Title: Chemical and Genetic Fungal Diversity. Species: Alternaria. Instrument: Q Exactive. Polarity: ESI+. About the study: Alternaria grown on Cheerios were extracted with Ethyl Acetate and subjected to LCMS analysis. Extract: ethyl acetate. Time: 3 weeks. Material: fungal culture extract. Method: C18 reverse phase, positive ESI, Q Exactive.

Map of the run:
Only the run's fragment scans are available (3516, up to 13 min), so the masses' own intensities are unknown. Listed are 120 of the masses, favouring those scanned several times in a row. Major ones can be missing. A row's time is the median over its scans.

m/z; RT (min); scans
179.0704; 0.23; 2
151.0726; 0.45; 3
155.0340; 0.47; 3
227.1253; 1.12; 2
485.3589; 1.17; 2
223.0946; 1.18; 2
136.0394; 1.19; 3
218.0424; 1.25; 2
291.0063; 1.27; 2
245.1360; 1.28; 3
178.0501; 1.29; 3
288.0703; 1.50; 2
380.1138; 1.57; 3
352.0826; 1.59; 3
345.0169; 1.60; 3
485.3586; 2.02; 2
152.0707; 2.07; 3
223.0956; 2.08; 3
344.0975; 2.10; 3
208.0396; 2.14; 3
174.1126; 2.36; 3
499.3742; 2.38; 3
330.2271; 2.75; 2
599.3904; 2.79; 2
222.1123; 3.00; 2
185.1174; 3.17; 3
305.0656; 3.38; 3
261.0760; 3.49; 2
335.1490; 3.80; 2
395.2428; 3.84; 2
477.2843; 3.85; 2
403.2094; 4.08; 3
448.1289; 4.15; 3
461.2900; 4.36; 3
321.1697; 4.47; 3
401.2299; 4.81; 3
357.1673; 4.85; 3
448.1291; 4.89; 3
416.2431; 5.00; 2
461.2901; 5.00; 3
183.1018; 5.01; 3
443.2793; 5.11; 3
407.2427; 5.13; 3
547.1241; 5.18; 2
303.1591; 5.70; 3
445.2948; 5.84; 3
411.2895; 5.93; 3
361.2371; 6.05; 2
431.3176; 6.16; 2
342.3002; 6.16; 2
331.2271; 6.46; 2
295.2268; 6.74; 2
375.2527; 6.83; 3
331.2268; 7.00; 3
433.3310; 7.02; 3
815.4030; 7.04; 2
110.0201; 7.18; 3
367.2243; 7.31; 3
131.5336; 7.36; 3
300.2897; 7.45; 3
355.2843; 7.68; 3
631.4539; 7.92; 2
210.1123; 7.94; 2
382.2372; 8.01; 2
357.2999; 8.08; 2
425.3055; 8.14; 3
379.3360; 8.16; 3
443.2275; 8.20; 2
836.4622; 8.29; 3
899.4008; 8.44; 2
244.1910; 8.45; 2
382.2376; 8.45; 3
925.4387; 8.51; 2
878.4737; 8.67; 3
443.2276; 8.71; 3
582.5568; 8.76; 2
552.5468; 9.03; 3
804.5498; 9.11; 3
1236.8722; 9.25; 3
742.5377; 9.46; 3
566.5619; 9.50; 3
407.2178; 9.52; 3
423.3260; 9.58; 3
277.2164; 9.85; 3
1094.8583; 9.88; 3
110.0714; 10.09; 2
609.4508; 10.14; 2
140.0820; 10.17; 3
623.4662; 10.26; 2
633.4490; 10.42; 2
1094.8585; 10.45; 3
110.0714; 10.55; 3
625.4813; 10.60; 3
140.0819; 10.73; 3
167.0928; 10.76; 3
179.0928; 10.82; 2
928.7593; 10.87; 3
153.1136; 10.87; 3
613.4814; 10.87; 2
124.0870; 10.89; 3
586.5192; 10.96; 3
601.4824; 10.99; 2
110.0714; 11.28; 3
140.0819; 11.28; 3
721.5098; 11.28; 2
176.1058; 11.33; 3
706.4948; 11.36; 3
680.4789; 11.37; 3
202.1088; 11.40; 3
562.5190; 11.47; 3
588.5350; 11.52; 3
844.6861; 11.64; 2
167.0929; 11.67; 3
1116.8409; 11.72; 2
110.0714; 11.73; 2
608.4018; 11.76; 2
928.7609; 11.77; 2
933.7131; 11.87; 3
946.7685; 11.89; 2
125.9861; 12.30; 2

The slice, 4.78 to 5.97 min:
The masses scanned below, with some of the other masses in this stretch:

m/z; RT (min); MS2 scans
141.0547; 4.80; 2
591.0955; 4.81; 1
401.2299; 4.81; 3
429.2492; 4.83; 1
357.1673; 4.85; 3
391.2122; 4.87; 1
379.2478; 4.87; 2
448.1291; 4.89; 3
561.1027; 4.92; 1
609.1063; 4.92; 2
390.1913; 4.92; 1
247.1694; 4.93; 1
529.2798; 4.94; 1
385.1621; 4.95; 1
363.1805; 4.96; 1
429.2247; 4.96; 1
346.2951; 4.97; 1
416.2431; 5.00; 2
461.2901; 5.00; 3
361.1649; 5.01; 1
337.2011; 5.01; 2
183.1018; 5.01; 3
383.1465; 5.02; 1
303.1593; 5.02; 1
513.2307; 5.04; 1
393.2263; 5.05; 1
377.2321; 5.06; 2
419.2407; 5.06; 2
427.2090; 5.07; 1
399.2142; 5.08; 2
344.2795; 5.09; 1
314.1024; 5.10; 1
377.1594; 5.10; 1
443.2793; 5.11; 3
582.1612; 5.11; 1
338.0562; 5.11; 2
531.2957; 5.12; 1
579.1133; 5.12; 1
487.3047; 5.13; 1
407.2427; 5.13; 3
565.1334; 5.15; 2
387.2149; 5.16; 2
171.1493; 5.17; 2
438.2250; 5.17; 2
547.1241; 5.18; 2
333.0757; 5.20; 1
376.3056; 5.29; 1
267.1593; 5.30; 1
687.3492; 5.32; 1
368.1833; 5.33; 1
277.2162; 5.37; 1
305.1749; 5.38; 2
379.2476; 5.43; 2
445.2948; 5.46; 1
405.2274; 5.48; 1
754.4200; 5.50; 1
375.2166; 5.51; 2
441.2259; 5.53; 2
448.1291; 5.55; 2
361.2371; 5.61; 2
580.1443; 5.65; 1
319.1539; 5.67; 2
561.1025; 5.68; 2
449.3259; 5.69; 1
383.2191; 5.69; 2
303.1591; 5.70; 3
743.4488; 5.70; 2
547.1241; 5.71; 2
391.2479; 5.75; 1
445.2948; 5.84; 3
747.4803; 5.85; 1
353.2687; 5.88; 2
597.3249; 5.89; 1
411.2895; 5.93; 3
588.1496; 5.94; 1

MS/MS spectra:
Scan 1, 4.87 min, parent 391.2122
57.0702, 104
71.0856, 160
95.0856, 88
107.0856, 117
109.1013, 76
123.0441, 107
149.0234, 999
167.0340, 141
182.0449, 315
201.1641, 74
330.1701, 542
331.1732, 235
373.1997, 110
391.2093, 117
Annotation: Ion formula probably C22H31O6+. (p = 0.59).
Peak assignments:
391.2093 = precursor
201.1641 = C15H21+
167.0340 = C8H7O4+
149.0234 = C8H5O3+
123.0441 = C7H7O2+
109.1013 = C8H13+
107.0856 = C8H11+
95.0856 = C7H11+
71.0856 = C5H11+
57.0702 = C4H9+

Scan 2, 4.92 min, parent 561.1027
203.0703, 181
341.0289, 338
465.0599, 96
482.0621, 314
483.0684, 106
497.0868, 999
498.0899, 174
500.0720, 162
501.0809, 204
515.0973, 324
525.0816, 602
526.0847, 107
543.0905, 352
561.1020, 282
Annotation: Likely formula C29H20O12 ([M+H]+, ion C29H21O12+). (p = 0.95).
Peak assignments:
561.1020 = precursor
525.0816 = C29H17O10+ (2 H2O lost)
515.0973 = C28H19O10+ (CH2O2 lost)
501.0809 = C27H17O10+ (C2H4O2 lost)
497.0868 = C28H17O9+ (CH2O2 + H2O lost)
482.0621 = C27H14O9+•
341.0289 = C17H9O8+
203.0703 = C12H11O3+

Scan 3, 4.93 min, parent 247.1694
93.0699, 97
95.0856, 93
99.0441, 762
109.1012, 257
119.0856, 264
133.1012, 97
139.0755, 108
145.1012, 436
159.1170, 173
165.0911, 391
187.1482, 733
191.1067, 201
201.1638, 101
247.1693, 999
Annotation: Composition C16H23O2+; not identified further. (p = 1.00).
Peak assignments:
247.1693 = precursor
201.1638 = C15H21+ (CH2O2 lost)
191.1067 = C12H15O2+ (C4H8 lost)
187.1482 = C14H19+ (C2H4O2 lost)
165.0911 = C10H13O2+ (C6H10 lost)
159.1170 = C12H15+ (C4H8O2 lost)
145.1012 = C11H13+
139.0755 = C8H11O2+
133.1012 = C10H13+
119.0856 = C9H11+
109.1012 = C8H13+
99.0441 = C5H7O2+
95.0856 = C7H11+
93.0699 = C7H9+

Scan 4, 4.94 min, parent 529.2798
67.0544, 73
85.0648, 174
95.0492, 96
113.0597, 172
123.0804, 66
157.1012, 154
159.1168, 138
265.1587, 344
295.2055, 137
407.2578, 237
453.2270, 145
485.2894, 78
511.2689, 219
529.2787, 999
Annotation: Composition C30H41O8+; not identified further. (p = 0.97).
Peak assignments:
529.2787 = precursor
511.2689 = C30H39O7+ (H2O lost)
485.2894 = C29H41O6+ (CO2 lost)
453.2270 = C27H33O6+ (C3H8O2 lost)
407.2578 = C27H35O3+
295.2055 = C21H27O+
265.1587 = C19H21O+
159.1168 = C12H15+
157.1012 = C12H13+
123.0804 = C8H11O+
113.0597 = C6H9O2+
95.0492 = C6H7O+
85.0648 = C5H9O+
67.0544 = C5H7+

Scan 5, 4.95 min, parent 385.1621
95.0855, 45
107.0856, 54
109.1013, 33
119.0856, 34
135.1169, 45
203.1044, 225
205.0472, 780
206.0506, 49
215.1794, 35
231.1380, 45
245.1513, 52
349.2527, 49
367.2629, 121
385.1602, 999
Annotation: Likely formula C20H26O6 ([M+Na]+, ion C20H26NaO6+). (p = 0.96).
Peak assignments:
385.1602 = precursor
245.1513 = C14H22NaO2+
231.1380 = C15H19O2+
215.1794 = C16H23+
205.0472 = C9H10NaO4+
203.1044 = C11H16NaO2+
135.1169 = C10H15+
119.0856 = C9H11+
109.1013 = C8H13+
107.0856 = C8H11+
95.0855 = C7H11+

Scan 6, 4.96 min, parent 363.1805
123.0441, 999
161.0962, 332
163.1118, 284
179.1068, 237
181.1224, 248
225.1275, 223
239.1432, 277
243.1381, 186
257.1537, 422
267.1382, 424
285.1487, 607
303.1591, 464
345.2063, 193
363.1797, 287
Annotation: Appears at about the same time as scan 5, and the two masses fit one molecule, C20H26O6, as [M+Na]+ there and [M+H]+ here. The ion is then C20H27O6+.
Peak assignments:
363.1797 = precursor
303.1591 = C18H23O4+ (C2H4O2 lost)
285.1487 = C18H21O3+ (C2H6O3 lost)
267.1382 = C18H19O2+
257.1537 = C17H21O2+
243.1381 = C16H19O2+
239.1432 = C17H19O+
225.1275 = C16H17O+
181.1224 = C11H17O2+
179.1068 = C11H15O2+
163.1118 = C11H15O+
161.0962 = C11H13O+
123.0441 = C7H7O2+

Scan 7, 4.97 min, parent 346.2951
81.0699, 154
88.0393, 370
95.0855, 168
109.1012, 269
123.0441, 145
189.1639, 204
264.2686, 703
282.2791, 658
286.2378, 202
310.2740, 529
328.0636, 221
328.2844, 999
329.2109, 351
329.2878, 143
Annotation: Likely formula C19H39NO4 ([M+H]+, ion C19H40NO4+). (p = 0.86).
Peak assignments:
328.2844 = C19H38NO3+ (H2O lost)
310.2740 = C19H36NO2+ (2 H2O lost)
286.2378 = C16H32NO3+ (C3H8O lost)
282.2791 = C18H36NO+ (CH2O2 + H2O lost)
264.2686 = C18H34N+
189.1639 = C14H21+
123.0441 = C7H7O2+
109.1012 = C8H13+
95.0855 = C7H11+
88.0393 = C3H6NO2+
81.0699 = C6H9+

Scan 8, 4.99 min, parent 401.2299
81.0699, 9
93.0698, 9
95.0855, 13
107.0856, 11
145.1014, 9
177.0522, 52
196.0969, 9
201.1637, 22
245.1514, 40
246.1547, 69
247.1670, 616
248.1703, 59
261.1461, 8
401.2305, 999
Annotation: Likely formula C22H34O5 ([M+Na]+, ion C22H34NaO5+). (p = 0.97). Likely class: Prenol lipids.
Peak assignments:
401.2305 = precursor
247.1670 = C14H24NaO2+
245.1514 = C14H22NaO2+
177.0522 = C8H10NaO3+
Ranked candidates for C22H34O5 [M+Na]+:
Tricycloalternarene 7b, COC1CCC2=C(CC3C(C(C)CCC(O)C(C)(C)O)=CCC3(C)O2)C1=O (0.09)
Tricycloalternarene 7a, COC1CCC(=O)C2=C1OC1(C)CC=C(C(C)CCC(O)C(C)(C)O)C1C2 (0.07)
not listed (0.84)

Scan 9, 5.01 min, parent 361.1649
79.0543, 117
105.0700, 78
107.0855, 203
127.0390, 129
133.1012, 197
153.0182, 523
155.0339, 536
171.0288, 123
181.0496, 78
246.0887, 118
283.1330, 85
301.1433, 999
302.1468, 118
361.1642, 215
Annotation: Likely formula C20H24O6 ([M+H]+, ion C20H25O6+). (p = 0.94).
Peak assignments:
361.1642 = precursor
301.1433 = C18H21O4+ (C2H4O2 lost)
283.1330 = C18H19O3+ (C2H6O3 lost)
246.0887 = C14H14O4+•
181.0496 = C9H9O4+
171.0288 = C7H7O5+
155.0339 = C7H7O4+
153.0182 = C7H5O4+
133.1012 = C10H13+
127.0390 = C6H7O3+
107.0855 = C8H11+
105.0700 = C8H9+
79.0543 = C6H7+

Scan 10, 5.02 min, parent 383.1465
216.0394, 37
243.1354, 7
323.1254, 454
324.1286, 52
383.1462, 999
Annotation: Appears at about the same time as scan 9, and the two masses fit one molecule, C20H24O6, as [M+H]+ there and [M+Na]+ here. That would make the ion C20H24NaO6+.
Peak assignments:
383.1462 = precursor
323.1254 = C18H20NaO4+ (C2H4O2 lost)

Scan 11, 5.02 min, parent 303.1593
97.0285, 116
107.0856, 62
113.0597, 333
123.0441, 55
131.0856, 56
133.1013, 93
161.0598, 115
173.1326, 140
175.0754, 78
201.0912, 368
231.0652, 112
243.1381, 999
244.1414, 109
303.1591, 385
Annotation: Composition C18H23O4+; not identified further. (p = 0.97).
Peak assignments:
303.1591 = precursor
243.1381 = C16H19O2+ (C2H4O2 lost)
231.0652 = C13H11O4+ (C5H12 lost)
201.0912 = C13H13O2+
175.0754 = C11H11O2+
173.1326 = C13H17+
161.0598 = C10H9O2+
133.1013 = C10H13+
131.0856 = C10H11+
123.0441 = C7H7O2+
113.0597 = C6H9O2+
107.0856 = C8H11+
97.0285 = C5H5O2+

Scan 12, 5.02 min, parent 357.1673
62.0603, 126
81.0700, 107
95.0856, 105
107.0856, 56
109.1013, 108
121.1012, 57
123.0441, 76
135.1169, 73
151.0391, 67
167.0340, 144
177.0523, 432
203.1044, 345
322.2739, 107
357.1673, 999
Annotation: Likely formula C19H26O5 ([M+Na]+, ion C19H26NaO5+). (p = 0.97).
Peak assignments:
357.1673 = precursor
203.1044 = C11H16NaO2+
177.0523 = C8H10NaO3+
167.0340 = C8H7O4+
151.0391 = C8H7O3+
135.1169 = C10H15+
123.0441 = C7H7O2+
121.1012 = C9H13+
109.1013 = C8H13+
107.0856 = C8H11+
95.0856 = C7H11+
81.0700 = C6H9+

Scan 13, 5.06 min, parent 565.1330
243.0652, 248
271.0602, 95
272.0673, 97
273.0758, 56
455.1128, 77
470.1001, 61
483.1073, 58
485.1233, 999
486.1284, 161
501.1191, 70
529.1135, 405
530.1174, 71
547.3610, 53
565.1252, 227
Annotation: Likely formula C29H24O12 ([M+H]+, ion C29H25O12+). (p = 0.99).
Peak assignments:
529.1135 = C29H21O10+ (2 H2O lost)
501.1191 = C28H21O9+ (CH2O2 + H2O lost)
485.1233 = C28H21O8+ (CH4O4 lost)
483.1073 = C28H19O8+
455.1128 = C27H19O7+
273.0758 = C15H13O5+
271.0602 = C15H11O5+
243.0652 = C14H11O4+
Ranked candidates for C29H24O12 [M+H]+:
COc1cc(O)c(C(=O)O)c(-c2c(C)cc(O)c(O)c2-c2c(O)c(O)cc(C)c2-c2cc(O)cc(O)c2C(=O)O)c1 (in silico) (0.13)
not listed (0.87)

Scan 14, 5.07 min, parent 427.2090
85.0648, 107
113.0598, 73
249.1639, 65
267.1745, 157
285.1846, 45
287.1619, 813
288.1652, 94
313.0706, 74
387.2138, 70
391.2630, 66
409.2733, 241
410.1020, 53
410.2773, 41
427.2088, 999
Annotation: Likely formula C23H32O6 ([M+Na]+, ion C23H32NaO6+). (p = 0.93).
Peak assignments:
427.2088 = precursor
287.1619 = C16H24NaO3+
285.1846 = C19H25O2+
267.1745 = C19H23O+
249.1639 = C19H21+
113.0598 = C6H9O2+
85.0648 = C5H9O+

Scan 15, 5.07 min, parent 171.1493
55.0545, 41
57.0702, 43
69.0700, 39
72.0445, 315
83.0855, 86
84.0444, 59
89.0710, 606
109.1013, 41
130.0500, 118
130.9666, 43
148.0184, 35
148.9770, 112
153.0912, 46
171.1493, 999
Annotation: Likely formula C9H18N2O ([M+H]+, ion C9H19N2O+). (p = 0.93).
Peak assignments:
171.1493 = precursor
109.1013 = C8H13+ (CH6N2O lost)
89.0710 = C3H9N2O+ (C6H10 lost)
84.0444 = C4H6NO+ (C5H13N lost)
83.0855 = C6H11+ (C3H8N2O lost)
72.0445 = C3H6NO+ (C6H13N lost)
69.0700 = C5H9+
57.0702 = C4H9+
55.0545 = C4H7+
Ranked candidates for C9H18N2O [M+H]+:
3-Cyclohexyl-1,1-dimethylurea, CN(C)C(=O)NC1CCCCC1 (0.14)
not listed (0.86)

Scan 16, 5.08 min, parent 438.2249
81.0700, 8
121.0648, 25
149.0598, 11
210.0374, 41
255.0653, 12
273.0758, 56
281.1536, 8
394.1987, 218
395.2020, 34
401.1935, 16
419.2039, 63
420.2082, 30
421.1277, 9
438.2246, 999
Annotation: Likely formula C24H33NO5 ([M+Na]+, ion C24H33NNaO5+). (p = 0.91).
Peak assignments:
438.2246 = precursor
394.1987 = C22H29NNaO4+ (C2H4O lost)
273.0758 = C15H13O5+
255.0653 = C15H11O4+
210.0374 = C7H9NNaO5+
149.0598 = C9H9O2+
121.0648 = C8H9O+

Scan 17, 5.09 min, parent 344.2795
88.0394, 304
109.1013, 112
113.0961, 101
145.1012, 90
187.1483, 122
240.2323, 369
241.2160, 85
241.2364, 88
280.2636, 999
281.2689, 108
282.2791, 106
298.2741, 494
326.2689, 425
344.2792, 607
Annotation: Composition C19H38NO4+; not identified further. (p = 1.00).
Peak assignments:
344.2792 = precursor
326.2689 = C19H36NO3+ (H2O lost)
298.2741 = C18H36NO2+ (CH2O2 lost)
282.2791 = C18H36NO+ (CH2O3 lost)
280.2636 = C18H34NO+ (CH2O2 + H2O lost)
241.2160 = C15H29O2+
240.2323 = C15H30NO+
187.1483 = C14H19+
145.1012 = C11H13+
113.0961 = C7H13O+
109.1013 = C8H13+
88.0394 = C3H6NO2+

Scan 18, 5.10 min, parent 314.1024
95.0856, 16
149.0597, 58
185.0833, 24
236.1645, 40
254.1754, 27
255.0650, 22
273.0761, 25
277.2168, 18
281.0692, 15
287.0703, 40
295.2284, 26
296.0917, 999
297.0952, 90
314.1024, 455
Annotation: Likely formula C17H15NO5 ([M+H]+, ion C17H16NO5+). (p = 0.83).
Peak assignments:
314.1024 = precursor
296.0917 = C17H14NO4+ (H2O lost)
149.0597 = C9H9O2+

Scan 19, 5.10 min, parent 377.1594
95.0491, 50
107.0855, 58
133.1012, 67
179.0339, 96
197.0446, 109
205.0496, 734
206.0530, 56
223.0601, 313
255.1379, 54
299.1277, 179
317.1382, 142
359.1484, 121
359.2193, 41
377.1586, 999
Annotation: Composition C20H25O7+; not identified further. (p = 0.99).
Peak assignments:
377.1586 = precursor
359.1484 = C20H23O6+ (H2O lost)
317.1382 = C18H21O5+ (C2H4O2 lost)
299.1277 = C18H19O4+ (C2H6O3 lost)
255.1379 = C17H19O2+
223.0601 = C11H11O5+
205.0496 = C11H9O4+
197.0446 = C9H9O5+
179.0339 = C9H7O4+
133.1012 = C10H13+
107.0855 = C8H11+
95.0491 = C6H7O+

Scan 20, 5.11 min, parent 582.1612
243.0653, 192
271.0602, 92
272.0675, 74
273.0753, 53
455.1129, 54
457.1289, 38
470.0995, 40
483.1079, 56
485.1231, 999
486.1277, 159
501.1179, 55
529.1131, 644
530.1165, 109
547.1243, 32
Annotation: Appears at about the same time as scan 13, and the two masses fit one molecule, C29H24O12, as [M+H]+ there and [M+NH4]+ here. The ion is then C29H28NO12+.
Peak assignments:
529.1131 = C29H21O10+ (2 H2O + NH3 lost)
501.1179 = C28H21O9+
485.1231 = C28H21O8+
483.1079 = C28H19O8+
455.1129 = C27H19O7+
273.0753 = C15H13O5+
271.0602 = C15H11O5+
243.0653 = C14H11O4+

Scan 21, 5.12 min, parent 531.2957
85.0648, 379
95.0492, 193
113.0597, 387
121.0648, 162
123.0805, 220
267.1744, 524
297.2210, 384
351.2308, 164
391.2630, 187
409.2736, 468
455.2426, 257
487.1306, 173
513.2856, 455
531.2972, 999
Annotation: Composition C30H43O8+; not identified further. (p = 0.98).
Peak assignments:
531.2972 = precursor
513.2856 = C30H41O7+ (H2O lost)
455.2426 = C27H35O6+ (C3H8O2 lost)
409.2736 = C27H37O3+
391.2630 = C27H35O2+
297.2210 = C21H29O+
267.1744 = C19H23O+
123.0805 = C8H11O+
121.0648 = C8H9O+
113.0597 = C6H9O2+
95.0492 = C6H7O+
85.0648 = C5H9O+

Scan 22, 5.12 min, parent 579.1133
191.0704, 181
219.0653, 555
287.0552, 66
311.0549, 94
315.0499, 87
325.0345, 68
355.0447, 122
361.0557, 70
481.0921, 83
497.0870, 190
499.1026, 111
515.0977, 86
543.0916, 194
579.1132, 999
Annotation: Composition C29H23O13+; not identified further. (p = 0.93).
Peak assignments:
579.1132 = precursor
543.0916 = C29H19O11+ (2 H2O lost)
515.0977 = C28H19O10+ (CH2O2 + H2O lost)
499.1026 = C28H19O9+ (CH4O4 lost)
497.0870 = C28H17O9+
481.0921 = C28H17O8+
361.0557 = C17H13O9+
355.0447 = C18H11O8+
325.0345 = C17H9O7+
315.0499 = C16H11O7+
311.0549 = C17H11O6+
287.0552 = C15H11O6+
219.0653 = C12H11O4+
191.0704 = C11H11O3+

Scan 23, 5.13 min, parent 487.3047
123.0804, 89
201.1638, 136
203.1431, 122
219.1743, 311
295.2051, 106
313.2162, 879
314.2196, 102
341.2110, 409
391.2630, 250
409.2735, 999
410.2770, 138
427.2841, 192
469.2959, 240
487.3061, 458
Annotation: Composition C29H43O6+; not identified further. (p = 1.00).
Peak assignments:
487.3061 = precursor
469.2959 = C29H41O5+ (H2O lost)
427.2841 = C27H39O4+ (C2H4O2 lost)
409.2735 = C27H37O3+ (C2H6O3 lost)
391.2630 = C27H35O2+
341.2110 = C22H29O3+
313.2162 = C21H29O2+
295.2051 = C21H27O+
219.1743 = C15H23O+
203.1431 = C14H19O+
201.1638 = C15H21+
123.0804 = C8H11O+

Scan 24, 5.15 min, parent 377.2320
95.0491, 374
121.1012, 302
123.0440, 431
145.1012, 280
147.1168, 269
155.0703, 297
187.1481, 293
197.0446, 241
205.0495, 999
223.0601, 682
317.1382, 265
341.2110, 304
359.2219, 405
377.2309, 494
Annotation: Composition C22H33O5+; not identified further. (p = 1.00).
Peak assignments:
377.2309 = precursor
359.2219 = C22H31O4+ (H2O lost)
341.2110 = C22H29O3+ (2 H2O lost)
223.0601 = C11H11O5+
205.0495 = C11H9O4+
197.0446 = C9H9O5+
187.1481 = C14H19+
155.0703 = C8H11O3+
147.1168 = C11H15+
145.1012 = C11H13+
123.0440 = C7H7O2+
121.1012 = C9H13+
95.0491 = C6H7O+

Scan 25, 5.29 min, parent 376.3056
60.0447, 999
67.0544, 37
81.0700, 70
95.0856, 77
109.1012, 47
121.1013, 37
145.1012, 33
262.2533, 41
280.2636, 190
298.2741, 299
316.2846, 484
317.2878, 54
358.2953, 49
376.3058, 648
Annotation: Composition C20H42NO5+; not identified further. (p = 1.00).
Peak assignments:
376.3058 = precursor
358.2953 = C20H40NO4+ (H2O lost)
316.2846 = C18H38NO3+ (C2H4O2 lost)
298.2741 = C18H36NO2+ (C2H6O3 lost)
280.2636 = C18H34NO+
262.2533 = C18H32N+
109.1012 = C8H13+
95.0856 = C7H11+
81.0700 = C6H9+
60.0447 = C2H6NO+

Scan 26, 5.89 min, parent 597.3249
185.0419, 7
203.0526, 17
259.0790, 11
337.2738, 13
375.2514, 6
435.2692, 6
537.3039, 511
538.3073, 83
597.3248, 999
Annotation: Likely formula C29H50O11 ([M+Na]+, ion C29H50NaO11+). (p = 0.99).
Peak assignments:
597.3248 = precursor
537.3039 = C27H46NaO9+ (C2H4O2 lost)

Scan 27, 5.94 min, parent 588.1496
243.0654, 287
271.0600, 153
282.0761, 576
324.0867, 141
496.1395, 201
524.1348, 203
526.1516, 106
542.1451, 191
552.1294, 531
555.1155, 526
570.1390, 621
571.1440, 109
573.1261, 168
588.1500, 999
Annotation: Likely formula C31H25NO11 ([M+H]+, ion C31H26NO11+). (p = 0.95).
Peak assignments:
588.1500 = precursor
573.1261 = C30H23NO11+•
570.1390 = C31H24NO10+ (H2O lost)
555.1155 = C30H21NO10+•
552.1294 = C31H22NO9+ (2 H2O lost)
542.1451 = C30H24NO9+ (CH2O2 lost)
526.1516 = C30H24NO8+ (CH2O3 lost)
524.1348 = C30H22NO8+ (CH2O2 + H2O lost)
496.1395 = C29H22NO7+ (C2H4O4 lost)
324.0867 = C18H14NO5+
282.0761 = C16H12NO4+
271.0600 = C15H11O5+
243.0654 = C14H11O4+

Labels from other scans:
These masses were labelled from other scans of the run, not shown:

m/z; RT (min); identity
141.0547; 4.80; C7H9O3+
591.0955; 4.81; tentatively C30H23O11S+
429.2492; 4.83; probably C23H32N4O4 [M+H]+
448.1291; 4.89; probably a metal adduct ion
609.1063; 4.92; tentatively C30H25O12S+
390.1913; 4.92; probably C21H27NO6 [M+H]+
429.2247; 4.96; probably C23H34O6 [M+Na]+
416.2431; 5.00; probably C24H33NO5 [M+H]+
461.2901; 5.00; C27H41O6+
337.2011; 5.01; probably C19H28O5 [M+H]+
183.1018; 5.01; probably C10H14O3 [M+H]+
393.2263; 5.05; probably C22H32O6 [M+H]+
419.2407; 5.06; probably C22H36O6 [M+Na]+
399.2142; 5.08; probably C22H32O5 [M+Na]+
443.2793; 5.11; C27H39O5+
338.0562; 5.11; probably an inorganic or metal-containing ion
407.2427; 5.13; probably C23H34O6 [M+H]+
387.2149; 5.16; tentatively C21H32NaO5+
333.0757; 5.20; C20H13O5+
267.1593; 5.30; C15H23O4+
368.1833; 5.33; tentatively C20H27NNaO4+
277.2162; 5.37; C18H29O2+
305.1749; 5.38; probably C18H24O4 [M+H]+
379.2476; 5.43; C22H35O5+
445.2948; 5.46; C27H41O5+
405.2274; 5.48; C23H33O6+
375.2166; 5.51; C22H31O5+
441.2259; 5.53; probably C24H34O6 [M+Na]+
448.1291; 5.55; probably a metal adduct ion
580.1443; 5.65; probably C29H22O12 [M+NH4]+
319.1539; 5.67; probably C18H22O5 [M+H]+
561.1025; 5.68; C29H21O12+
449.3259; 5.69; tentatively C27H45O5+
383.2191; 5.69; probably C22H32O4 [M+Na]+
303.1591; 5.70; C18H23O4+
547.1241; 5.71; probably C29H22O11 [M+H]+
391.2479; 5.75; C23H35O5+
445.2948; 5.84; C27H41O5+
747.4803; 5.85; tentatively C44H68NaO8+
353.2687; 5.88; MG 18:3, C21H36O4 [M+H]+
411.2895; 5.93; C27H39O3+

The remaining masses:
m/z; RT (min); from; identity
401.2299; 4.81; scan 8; probably C22H34O5 [M+Na]+
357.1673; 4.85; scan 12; probably C19H26O5 [M+Na]+
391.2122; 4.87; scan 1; tentatively C22H31O6+
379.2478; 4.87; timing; probably [M+H]+ of the molecule that gives 401.2299 (C22H34O5)
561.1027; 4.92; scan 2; probably C29H20O12 [M+H]+
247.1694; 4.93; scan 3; C16H23O2+
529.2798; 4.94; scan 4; C30H41O8+
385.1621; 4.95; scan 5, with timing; probably [M+Na]+ of the molecule that gives 363.1805 (C20H26O6)
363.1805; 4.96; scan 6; probably C20H26O6 [M+H]+
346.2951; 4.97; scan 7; probably C19H39NO4 [M+H]+
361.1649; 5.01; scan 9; probably C20H24O6 [M+H]+
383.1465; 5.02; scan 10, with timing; probably [M+Na]+ of the molecule that gives 361.1649 (C20H24O6)
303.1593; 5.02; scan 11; C18H23O4+
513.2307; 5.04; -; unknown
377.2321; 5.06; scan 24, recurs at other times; C22H33O5+ (perhaps background, or a peak's tail)
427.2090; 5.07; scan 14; probably C23H32O6 [M+Na]+
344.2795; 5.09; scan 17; C19H38NO4+
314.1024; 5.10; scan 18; probably C17H15NO5 [M+H]+
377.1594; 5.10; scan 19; C20H25O7+
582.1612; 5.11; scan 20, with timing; probably [M+NH4]+ of the molecule that gives 565.1334 (C29H24O12)
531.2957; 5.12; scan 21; C30H43O8+
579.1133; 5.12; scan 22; C29H23O13+
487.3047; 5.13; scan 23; C29H43O6+
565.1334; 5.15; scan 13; probably C29H24O12 [M+H]+
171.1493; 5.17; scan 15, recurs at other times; probably C9H18N2O [M+H]+ (perhaps background, or a peak's tail)
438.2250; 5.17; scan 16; probably C24H33NO5 [M+Na]+
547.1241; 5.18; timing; probably [M+H-H2O]+ of the molecule that gives 565.1334 (C29H24O12)
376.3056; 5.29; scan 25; C20H42NO5+
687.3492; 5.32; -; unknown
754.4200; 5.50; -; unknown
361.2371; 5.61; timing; probably [M+H]+ of the molecule that gives 383.2191 (C22H32O4)
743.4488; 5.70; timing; probably [2M+Na]+ of the molecule that gives 383.2191 (C22H32O4)
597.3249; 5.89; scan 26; probably C29H50O11 [M+Na]+
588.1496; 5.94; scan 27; probably C31H25NO11 [M+H]+

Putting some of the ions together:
- At 4.81 min, 2 masses probably come from one molecule, C22H34O5: 401.2299 [M+Na]+ and 379.2478 [M+H]+.
- At 4.96 min, 2 masses probably come from one molecule, C20H26O6: 363.1805 [M+H]+ and 385.1621 [M+Na]+.
- At 5.01 min, 2 masses probably come from one molecule, C20H24O6: 361.1649 [M+H]+ and 383.1465 [M+Na]+.
- At 5.15 min, 3 masses probably come from one molecule, C29H24O12: 565.1334 [M+H]+, 582.1612 [M+NH4]+ and 547.1241 [M+H-H2O]+.
- At 5.69 min, 3 masses probably come from one molecule, C22H32O4: 383.2191 [M+Na]+, 361.2371 [M+H]+ and 743.4488 [2M+Na]+.